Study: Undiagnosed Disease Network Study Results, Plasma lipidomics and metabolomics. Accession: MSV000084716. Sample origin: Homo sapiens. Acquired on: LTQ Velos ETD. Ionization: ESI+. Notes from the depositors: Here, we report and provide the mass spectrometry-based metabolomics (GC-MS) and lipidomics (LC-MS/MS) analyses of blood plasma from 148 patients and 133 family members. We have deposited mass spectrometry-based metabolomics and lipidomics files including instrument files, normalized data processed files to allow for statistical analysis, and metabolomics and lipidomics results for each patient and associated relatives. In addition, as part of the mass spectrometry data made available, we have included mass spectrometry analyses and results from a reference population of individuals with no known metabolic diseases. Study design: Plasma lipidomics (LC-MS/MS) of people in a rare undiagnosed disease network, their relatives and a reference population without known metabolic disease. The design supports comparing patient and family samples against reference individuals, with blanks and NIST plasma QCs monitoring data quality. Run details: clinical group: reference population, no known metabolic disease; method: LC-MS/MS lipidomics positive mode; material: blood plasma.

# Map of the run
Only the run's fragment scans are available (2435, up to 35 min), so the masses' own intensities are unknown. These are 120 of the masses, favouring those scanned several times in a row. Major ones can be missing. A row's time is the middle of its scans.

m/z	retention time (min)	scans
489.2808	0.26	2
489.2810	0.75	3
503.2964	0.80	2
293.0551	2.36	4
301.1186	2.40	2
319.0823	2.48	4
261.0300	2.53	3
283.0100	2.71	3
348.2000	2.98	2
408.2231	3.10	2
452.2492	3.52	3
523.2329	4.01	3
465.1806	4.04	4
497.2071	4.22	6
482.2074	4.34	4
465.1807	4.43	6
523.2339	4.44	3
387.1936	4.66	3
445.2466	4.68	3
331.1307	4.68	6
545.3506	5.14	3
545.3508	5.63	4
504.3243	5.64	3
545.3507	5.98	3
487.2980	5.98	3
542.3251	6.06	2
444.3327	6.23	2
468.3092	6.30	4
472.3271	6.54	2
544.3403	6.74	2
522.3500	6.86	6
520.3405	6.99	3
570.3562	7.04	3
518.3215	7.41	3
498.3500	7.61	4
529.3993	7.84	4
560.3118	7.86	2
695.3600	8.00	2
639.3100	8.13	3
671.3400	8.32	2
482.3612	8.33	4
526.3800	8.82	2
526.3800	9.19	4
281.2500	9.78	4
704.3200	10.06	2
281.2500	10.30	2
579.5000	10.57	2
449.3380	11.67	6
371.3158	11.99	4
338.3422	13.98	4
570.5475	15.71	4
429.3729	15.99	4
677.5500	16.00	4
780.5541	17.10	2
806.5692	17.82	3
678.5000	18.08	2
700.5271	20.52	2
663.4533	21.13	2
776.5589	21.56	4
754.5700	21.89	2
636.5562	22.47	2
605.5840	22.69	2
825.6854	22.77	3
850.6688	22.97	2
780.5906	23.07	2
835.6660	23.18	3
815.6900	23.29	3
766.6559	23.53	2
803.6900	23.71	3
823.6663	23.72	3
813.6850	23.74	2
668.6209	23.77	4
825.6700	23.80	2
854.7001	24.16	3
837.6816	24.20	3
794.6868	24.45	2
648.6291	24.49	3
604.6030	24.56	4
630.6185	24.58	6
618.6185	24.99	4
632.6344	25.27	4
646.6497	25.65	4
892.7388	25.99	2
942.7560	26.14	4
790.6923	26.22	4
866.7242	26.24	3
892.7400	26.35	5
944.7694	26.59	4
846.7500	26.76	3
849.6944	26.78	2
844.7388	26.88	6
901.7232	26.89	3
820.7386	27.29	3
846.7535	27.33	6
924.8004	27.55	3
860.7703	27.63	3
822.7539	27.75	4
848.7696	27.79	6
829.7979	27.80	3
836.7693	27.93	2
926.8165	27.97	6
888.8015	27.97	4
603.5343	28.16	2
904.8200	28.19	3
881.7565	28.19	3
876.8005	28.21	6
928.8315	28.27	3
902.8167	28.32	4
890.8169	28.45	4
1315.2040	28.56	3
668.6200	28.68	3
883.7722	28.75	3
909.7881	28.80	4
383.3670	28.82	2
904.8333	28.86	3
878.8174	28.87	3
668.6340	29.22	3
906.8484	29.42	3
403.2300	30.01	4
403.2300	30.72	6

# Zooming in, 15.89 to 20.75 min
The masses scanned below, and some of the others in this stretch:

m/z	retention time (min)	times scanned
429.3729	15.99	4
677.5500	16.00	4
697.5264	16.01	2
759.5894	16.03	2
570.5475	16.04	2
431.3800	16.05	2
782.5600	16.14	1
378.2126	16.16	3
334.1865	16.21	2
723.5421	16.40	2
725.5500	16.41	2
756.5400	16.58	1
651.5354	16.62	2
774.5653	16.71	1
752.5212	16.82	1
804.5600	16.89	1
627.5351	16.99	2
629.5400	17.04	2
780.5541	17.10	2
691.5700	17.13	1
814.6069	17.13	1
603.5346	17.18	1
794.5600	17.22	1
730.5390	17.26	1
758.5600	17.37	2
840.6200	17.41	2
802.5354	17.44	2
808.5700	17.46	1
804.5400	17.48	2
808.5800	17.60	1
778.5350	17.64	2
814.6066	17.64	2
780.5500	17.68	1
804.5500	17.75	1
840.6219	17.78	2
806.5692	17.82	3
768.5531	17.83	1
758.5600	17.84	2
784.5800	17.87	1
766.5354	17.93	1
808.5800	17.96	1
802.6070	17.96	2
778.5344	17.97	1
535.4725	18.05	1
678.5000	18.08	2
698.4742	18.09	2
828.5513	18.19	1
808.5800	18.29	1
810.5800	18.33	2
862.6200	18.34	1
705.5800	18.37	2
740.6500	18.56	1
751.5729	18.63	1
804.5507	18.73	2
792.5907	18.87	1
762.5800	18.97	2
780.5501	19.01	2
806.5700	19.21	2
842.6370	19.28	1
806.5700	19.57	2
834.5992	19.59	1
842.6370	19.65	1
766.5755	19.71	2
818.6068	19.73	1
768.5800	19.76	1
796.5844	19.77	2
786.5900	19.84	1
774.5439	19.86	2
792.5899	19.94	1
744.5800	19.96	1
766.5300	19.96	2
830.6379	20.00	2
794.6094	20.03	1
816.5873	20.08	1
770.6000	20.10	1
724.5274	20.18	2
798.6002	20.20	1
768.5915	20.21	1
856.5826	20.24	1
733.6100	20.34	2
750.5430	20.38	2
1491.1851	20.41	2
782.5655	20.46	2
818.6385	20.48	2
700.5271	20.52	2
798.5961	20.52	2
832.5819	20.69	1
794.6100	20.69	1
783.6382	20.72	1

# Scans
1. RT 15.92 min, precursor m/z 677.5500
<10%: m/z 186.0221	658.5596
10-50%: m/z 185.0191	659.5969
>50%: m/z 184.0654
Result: Best ion formula, uncertain: C37H76N2O6P+. What was isolated is the M+2 isotope of that ion.

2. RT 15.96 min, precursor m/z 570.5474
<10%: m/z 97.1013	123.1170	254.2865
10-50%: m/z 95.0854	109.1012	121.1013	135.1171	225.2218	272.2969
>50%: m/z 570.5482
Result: Small ions: 135.1171 C10H15+, 123.1170 C9H15+, 121.1013 C9H13+, 109.1012 C8H13+, 97.1013 C7H13+, 95.0854 C7H11+.

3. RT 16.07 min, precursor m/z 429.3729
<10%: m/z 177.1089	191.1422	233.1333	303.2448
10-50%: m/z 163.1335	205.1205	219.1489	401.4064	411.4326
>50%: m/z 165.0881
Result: Best ion formula, uncertain: C29H49O2+. Some main peaks are unassigned, so the spectrum may be mixed.

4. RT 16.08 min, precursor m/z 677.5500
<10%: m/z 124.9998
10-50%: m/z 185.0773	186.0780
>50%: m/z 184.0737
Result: Best ion formula, uncertain: C37H76N2O6P+. What was isolated is the M+2 isotope of that ion.

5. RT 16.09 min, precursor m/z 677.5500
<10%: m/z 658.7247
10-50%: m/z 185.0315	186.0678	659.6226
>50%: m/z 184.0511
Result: Tentatively the lipid SM 32:1;O2 (C37H75N2O6P, [M+H]+). What was isolated is the M+2 isotope of that ion.

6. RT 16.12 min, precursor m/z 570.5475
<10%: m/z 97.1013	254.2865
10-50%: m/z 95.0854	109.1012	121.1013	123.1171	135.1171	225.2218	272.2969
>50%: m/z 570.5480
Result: Small ions: 135.1171 C10H15+, 123.1171 C9H15+, 121.1013 C9H13+, 109.1012 C8H13+, 97.1013 C7H13+, 95.0854 C7H11+.

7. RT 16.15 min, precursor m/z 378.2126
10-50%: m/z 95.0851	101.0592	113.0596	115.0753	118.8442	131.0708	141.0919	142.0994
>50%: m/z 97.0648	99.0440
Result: Best ion formula, uncertain: C17H32NO8+. A better scan would help confirm this.
Assigned peaks: m/z 95.0851 C7H11+ | m/z 97.0648 C6H9O+ | m/z 99.0440 C5H7O2+ | m/z 101.0592 C5H9O2+ | m/z 113.0596 C6H9O2+ | m/z 115.0753 C6H11O2+ | m/z 131.0708 C6H11O3+ | m/z 141.0919 C8H13O2+

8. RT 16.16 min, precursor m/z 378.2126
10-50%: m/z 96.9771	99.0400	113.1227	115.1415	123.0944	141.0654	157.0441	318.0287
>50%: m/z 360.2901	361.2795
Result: Best ion formula, uncertain: C17H32NO8+. A better scan would help confirm this.

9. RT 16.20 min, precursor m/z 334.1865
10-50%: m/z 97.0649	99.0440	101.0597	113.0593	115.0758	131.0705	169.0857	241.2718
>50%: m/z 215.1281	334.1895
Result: Best ion formula, uncertain: C15H28NO7+. This spectrum alone may not be enough to confirm it.
Assigned peaks: m/z 97.0649 C6H9O+ | m/z 99.0440 C5H7O2+ | m/z 101.0597 C5H9O2+ | m/z 113.0593 C6H9O2+ | m/z 115.0758 C6H11O2+ | m/z 131.0705 C6H11O3+ | m/z 169.0857 C9H13O3+ | m/z 215.1281 C11H19O4+ | m/z 334.1895 C15H28NO7+ precursor

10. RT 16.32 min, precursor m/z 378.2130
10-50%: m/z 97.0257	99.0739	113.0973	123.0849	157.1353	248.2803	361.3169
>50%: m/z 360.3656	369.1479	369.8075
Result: Best ion formula, uncertain: C17H32NO8+. A better scan would help confirm this.

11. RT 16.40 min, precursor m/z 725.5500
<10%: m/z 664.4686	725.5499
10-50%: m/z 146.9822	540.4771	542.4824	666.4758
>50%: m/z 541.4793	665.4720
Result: Tentatively the lipid SM 34:2;O2 (C39H77N2O6P, [M+Na]+). What was isolated is the M+2 isotope of that ion.

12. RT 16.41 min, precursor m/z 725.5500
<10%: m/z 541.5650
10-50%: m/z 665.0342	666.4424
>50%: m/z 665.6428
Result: Best ion formula, uncertain: C39H77N2NaO6P+. What was isolated is the M+2 isotope of that ion.

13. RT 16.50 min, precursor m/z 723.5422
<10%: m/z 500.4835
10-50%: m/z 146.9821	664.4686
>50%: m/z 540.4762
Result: Tentatively the lipid SM 34:2;O2 (C39H77N2O6P, [M+Na]+).
Assigned peaks: m/z 146.9821 C2H5NaO4P+ | m/z 664.4686 C36H68NNaO6P+ (C3H9N lost)

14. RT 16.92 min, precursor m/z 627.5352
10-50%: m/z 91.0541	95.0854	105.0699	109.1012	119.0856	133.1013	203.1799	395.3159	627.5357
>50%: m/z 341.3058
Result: Best ion formula, uncertain: C41H71O4+.
Assigned peaks: m/z 91.0541 C7H7+ | m/z 95.0854 C7H11+ | m/z 105.0699 C8H9+ | m/z 109.1012 C8H13+ | m/z 119.0856 C9H11+ | m/z 133.1013 C10H13+ | m/z 203.1799 C15H23+ | m/z 341.3058 C21H41O3+ | m/z 395.3159 C24H43O4+ | m/z 627.5357 C41H71O4+ precursor

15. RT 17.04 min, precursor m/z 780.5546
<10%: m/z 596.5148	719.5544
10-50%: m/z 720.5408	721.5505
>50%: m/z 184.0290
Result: Best ion formula, uncertain: C44H79NO8P+.
Assigned peaks: m/z 184.0290 C8H9O3P+•

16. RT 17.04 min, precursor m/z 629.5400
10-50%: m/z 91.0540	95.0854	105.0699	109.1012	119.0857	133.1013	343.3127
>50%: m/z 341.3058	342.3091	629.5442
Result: Best ion formula, uncertain: C41H71O4+. What was isolated is the M+2 isotope of that ion.

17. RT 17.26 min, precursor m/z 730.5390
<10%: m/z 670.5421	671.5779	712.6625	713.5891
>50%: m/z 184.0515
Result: Ion C40H77NO8P+, likely [M+H]+ of C40H76NO8P; structure open. Class: Glycerophospholipids.

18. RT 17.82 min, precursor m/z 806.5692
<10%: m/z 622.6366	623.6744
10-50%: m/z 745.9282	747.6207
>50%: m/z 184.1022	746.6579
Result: Tentatively the lipid PC 38:6 (C46H81NO8P, [M]+).

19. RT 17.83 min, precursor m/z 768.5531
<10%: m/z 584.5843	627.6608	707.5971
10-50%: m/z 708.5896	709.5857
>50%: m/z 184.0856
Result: Best ion formula, uncertain: C43H79NO8P+. A better scan would help confirm this.

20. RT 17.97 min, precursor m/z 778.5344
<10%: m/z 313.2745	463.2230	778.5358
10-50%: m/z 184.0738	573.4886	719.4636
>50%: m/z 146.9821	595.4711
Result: Best ion formula, uncertain: C42H78NNaO8P+. Class: Glycerophospholipids.
Assigned peaks: m/z 146.9821 C2H5NaO4P+ | m/z 313.2745 C19H37O3+ | m/z 463.2230 C23H37NaO6P+ | m/z 719.4636 C39H69NaO8P+ (C3H9N lost) | m/z 778.5358 C42H78NNaO8P+ precursor

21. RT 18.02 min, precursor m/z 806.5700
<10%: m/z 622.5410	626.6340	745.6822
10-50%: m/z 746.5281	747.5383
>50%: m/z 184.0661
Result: Best ion formula, uncertain: C46H81NO8P+. Class: Glycerophospholipids. A better scan would help confirm this.
Assigned peaks: m/z 622.5410 C38H72NO5+ | m/z 746.5281 C44H75O7P+•

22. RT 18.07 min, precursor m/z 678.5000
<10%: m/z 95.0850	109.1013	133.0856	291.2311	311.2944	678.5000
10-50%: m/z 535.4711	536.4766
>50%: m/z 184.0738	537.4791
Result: Best ion formula, uncertain: C36H71NO8P+. What was isolated is the M+2 isotope of that ion.

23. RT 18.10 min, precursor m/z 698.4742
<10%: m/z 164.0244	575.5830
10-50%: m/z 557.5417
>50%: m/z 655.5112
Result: Composition C36H70NNaO8P+; not identified further. A better scan would help confirm this. Some main peaks are unassigned, so the spectrum may be mixed.

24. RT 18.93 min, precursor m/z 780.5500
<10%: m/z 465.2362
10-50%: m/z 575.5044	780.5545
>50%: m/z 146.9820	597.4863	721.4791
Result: Ion C42H80NNaO8P+, likely [M+Na]+ of C42H80NO8P; structure open. Class: Glycerophospholipids.
Assigned peaks: m/z 146.9820 C2H5NaO4P+ | m/z 465.2362 C23H39NaO6P+ | m/z 721.4791 C39H71NaO8P+ (C3H9N lost) | m/z 780.5545 C42H80NNaO8P+ precursor

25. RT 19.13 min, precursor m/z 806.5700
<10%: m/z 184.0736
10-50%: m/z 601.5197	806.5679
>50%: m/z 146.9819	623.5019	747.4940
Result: Probably PC 36:3, C44H82NO8P, as [M+Na]+.
Assigned peaks: m/z 146.9819 C2H5NaO4P+ | m/z 747.4940 C41H73NaO8P+ (C3H9N lost) | m/z 806.5679 C44H82NNaO8P+ precursor

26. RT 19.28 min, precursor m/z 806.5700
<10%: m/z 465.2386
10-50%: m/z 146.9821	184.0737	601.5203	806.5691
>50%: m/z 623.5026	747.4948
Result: Probably PC 36:3, C44H82NO8P, as [M+Na]+.
Assigned peaks: m/z 146.9821 C2H5NaO4P+ | m/z 747.4948 C41H73NaO8P+ (C3H9N lost) | m/z 806.5691 C44H82NNaO8P+ precursor

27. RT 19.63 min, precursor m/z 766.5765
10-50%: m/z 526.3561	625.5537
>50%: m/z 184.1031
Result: Best ion formula, uncertain: C44H81NO7P+. A better scan would help confirm this. Some main peaks are unassigned, so the spectrum may be mixed.

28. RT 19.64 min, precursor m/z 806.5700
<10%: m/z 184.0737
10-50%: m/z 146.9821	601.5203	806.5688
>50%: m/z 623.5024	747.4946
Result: Probably PC 36:3, C44H82NO8P, as [M+Na]+.
Assigned peaks: m/z 146.9821 C2H5NaO4P+ | m/z 747.4946 C41H73NaO8P+ (C3H9N lost) | m/z 806.5688 C44H82NNaO8P+ precursor

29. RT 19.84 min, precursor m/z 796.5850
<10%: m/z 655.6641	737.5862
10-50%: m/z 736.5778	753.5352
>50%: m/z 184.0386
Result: Tentatively the lipid PE 40:4 (C45H82NO8P, [M+H]+). A better scan would help confirm this.
Assigned peaks: m/z 184.0386 C11H6NO2+ | m/z 736.5778 C44H81O6P+• | m/z 737.5862 C44H82O6P+ (CHNO2 lost) | m/z 753.5352 C42H76NO8P+•

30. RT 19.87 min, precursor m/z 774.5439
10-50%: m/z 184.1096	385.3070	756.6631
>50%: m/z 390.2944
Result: Best ion formula, uncertain: C45H77NO7P+. A better scan would help confirm this.
Assigned peaks: m/z 184.1096 C6H19NO3P+

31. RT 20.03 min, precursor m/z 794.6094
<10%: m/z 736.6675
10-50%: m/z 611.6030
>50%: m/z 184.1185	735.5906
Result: Best ion formula, uncertain: C46H85NO7P+. Class: Glycerophospholipids. A better scan would help confirm this.
Assigned peaks: m/z 611.6030 C42H77NO+• | m/z 735.5906 C44H82NO5P+•

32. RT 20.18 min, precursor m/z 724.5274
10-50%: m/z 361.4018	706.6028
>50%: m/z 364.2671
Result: Best ion formula, uncertain: C41H75NO7P+.

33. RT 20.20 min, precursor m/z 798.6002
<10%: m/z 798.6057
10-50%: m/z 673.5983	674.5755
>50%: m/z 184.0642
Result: Best ion formula, uncertain: C45H85NO8P+.
Assigned peaks: m/z 674.5755 C42H76NO5+ | m/z 798.6057 C45H85NO8P+ precursor

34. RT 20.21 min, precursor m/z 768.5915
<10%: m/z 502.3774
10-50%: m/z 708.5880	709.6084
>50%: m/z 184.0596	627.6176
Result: Best ion formula, uncertain: C44H83NO7P+. A better scan would help confirm this.

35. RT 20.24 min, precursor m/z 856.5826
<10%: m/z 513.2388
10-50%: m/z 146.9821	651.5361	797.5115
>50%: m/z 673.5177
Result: Tentatively the lipid PC 40:6 (C48H84NO8P, [M+Na]+).
Assigned peaks: m/z 146.9821 C2H5NaO4P+ | m/z 513.2388 C27H39NaO6P+ | m/z 797.5115 C45H75NaO8P+ (C3H9N lost)

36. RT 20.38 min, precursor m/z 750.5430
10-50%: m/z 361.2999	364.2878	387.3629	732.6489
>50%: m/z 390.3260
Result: Best ion formula, uncertain: C43H77NO7P+. A better scan would help confirm this.
Assigned peaks: m/z 361.2999 C23H39NO2+• | m/z 387.3629 C27H47O+

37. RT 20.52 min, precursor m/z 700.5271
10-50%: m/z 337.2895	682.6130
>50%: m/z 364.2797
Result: Best ion formula, uncertain: C39H75NO7P+. A better scan would help confirm this.

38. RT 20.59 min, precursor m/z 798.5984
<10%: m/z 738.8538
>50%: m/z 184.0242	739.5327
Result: Ion C45H85NO8P+, likely [M+H]+ of C45H84NO8P; structure open. Class: Glycerophospholipids. A better scan would help confirm this.
Assigned peaks: m/z 184.0242 C7H6NO5+ | m/z 739.5327 C42H76O8P+ (C3H9N lost)

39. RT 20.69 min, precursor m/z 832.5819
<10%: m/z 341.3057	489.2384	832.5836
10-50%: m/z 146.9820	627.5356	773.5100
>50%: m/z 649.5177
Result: Tentatively the lipid PC 38:4 (C46H84NO8P, [M+Na]+).
Assigned peaks: m/z 146.9820 C2H5NaO4P+ | m/z 341.3057 C21H41O3+ | m/z 489.2384 C25H39NaO6P+ | m/z 773.5100 C43H75NaO8P+ (C3H9N lost) | m/z 832.5836 C46H84NNaO8P+ precursor

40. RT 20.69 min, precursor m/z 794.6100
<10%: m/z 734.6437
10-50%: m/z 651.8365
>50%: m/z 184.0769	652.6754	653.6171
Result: Best ion formula, uncertain: C46H85NO7P+. A better scan would help confirm this.
Assigned peaks: m/z 184.0769 C12H10NO+

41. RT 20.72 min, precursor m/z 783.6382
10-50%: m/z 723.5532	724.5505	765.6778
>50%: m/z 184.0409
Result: Probably SM 40:3;O2, C45H87N2O6P, as [M+H]+. A better scan would help confirm this.
Assigned peaks: m/z 723.5532 C42H78NO6P+•

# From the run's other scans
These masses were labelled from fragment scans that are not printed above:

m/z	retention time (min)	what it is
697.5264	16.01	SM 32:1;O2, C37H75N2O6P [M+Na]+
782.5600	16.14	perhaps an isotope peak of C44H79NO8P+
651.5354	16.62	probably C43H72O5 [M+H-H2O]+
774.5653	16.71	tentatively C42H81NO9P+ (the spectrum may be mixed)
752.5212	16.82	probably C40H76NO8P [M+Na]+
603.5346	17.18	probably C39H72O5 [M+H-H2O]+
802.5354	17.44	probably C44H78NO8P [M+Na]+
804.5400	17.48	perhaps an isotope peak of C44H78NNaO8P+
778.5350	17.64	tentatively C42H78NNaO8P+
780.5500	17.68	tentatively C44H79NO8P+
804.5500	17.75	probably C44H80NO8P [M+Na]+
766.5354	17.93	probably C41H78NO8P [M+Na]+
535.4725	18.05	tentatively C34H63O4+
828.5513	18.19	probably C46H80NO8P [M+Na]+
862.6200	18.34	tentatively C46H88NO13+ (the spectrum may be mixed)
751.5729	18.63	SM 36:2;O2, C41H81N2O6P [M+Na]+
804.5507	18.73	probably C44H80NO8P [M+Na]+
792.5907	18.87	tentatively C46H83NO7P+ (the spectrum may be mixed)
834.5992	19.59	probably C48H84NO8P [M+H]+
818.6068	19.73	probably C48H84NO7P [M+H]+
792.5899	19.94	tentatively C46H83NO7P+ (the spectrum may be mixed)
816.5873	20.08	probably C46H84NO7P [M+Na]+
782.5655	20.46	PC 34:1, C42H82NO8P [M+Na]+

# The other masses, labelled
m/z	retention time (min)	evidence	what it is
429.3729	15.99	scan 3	tentatively C29H49O2+ (the spectrum may be mixed)
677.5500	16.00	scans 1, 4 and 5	perhaps an isotope peak of C37H76N2O6P+
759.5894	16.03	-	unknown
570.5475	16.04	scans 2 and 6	unknown
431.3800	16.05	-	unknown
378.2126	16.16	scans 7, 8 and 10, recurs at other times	tentatively C17H32NO8+ (perhaps background, or a peak's tail)
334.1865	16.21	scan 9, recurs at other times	tentatively C15H28NO7+ (perhaps background, or a peak's tail)
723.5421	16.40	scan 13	tentatively SM 34:2;O2, C39H77N2O6P [M+Na]+
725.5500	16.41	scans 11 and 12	perhaps an isotope peak of C39H77N2NaO6P+
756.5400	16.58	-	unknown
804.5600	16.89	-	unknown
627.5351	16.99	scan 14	tentatively C41H71O4+
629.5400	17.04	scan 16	perhaps an isotope peak of C41H71O4+
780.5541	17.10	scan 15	tentatively C44H79NO8P+
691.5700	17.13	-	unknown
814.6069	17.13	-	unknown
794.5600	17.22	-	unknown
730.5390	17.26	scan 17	probably C40H76NO8P [M+H]+
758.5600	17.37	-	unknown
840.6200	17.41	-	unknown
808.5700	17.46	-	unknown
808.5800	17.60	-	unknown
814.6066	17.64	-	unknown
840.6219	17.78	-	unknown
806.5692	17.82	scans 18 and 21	tentatively PC 38:6, C46H81NO8P [M]+
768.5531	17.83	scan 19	tentatively C43H79NO8P+
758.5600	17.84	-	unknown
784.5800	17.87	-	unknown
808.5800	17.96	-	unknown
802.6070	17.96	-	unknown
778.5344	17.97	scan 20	tentatively C42H78NNaO8P+
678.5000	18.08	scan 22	perhaps an isotope peak of C36H71NO8P+
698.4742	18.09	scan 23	probably C36H70NNaO8P+ (the spectrum may be mixed)
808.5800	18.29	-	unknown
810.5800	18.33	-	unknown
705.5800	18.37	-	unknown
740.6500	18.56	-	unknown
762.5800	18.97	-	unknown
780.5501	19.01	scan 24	probably C42H80NO8P [M+Na]+
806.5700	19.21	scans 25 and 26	likely PC 36:3, C44H82NO8P [M+Na]+
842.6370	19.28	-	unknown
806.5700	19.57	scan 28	likely PC 36:3, C44H82NO8P [M+Na]+
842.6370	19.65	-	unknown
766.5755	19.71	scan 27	tentatively C44H81NO7P+ (the spectrum may be mixed)
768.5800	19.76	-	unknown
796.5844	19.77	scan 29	tentatively PE 40:4, C45H82NO8P [M+H]+
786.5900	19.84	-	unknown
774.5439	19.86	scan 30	tentatively C45H77NO7P+
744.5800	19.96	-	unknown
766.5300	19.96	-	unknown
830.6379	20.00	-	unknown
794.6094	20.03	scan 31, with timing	probably [M+H]+ of the molecule that gives 816.5873 (C46H84NO7P)
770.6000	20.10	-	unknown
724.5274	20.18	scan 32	tentatively C41H75NO7P+
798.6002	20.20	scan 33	tentatively C45H85NO8P+
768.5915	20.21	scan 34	tentatively C44H83NO7P+
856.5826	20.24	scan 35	tentatively PC 40:6, C48H84NO8P [M+Na]+
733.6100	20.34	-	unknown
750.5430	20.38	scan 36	tentatively C43H77NO7P+
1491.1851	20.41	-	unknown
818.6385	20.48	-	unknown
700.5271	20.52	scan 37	tentatively C39H75NO7P+
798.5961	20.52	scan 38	probably C45H84NO8P [M+H]+
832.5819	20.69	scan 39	tentatively PC 38:4, C46H84NO8P [M+Na]+
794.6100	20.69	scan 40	tentatively C46H85NO7P+
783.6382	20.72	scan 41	likely SM 40:3;O2, C45H87N2O6P [M+H]+

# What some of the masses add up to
- At 20.08 min, 2 masses probably come from one molecule, C46H84NO7P: 816.5873 [M+Na]+ and 794.6094 [M+H]+.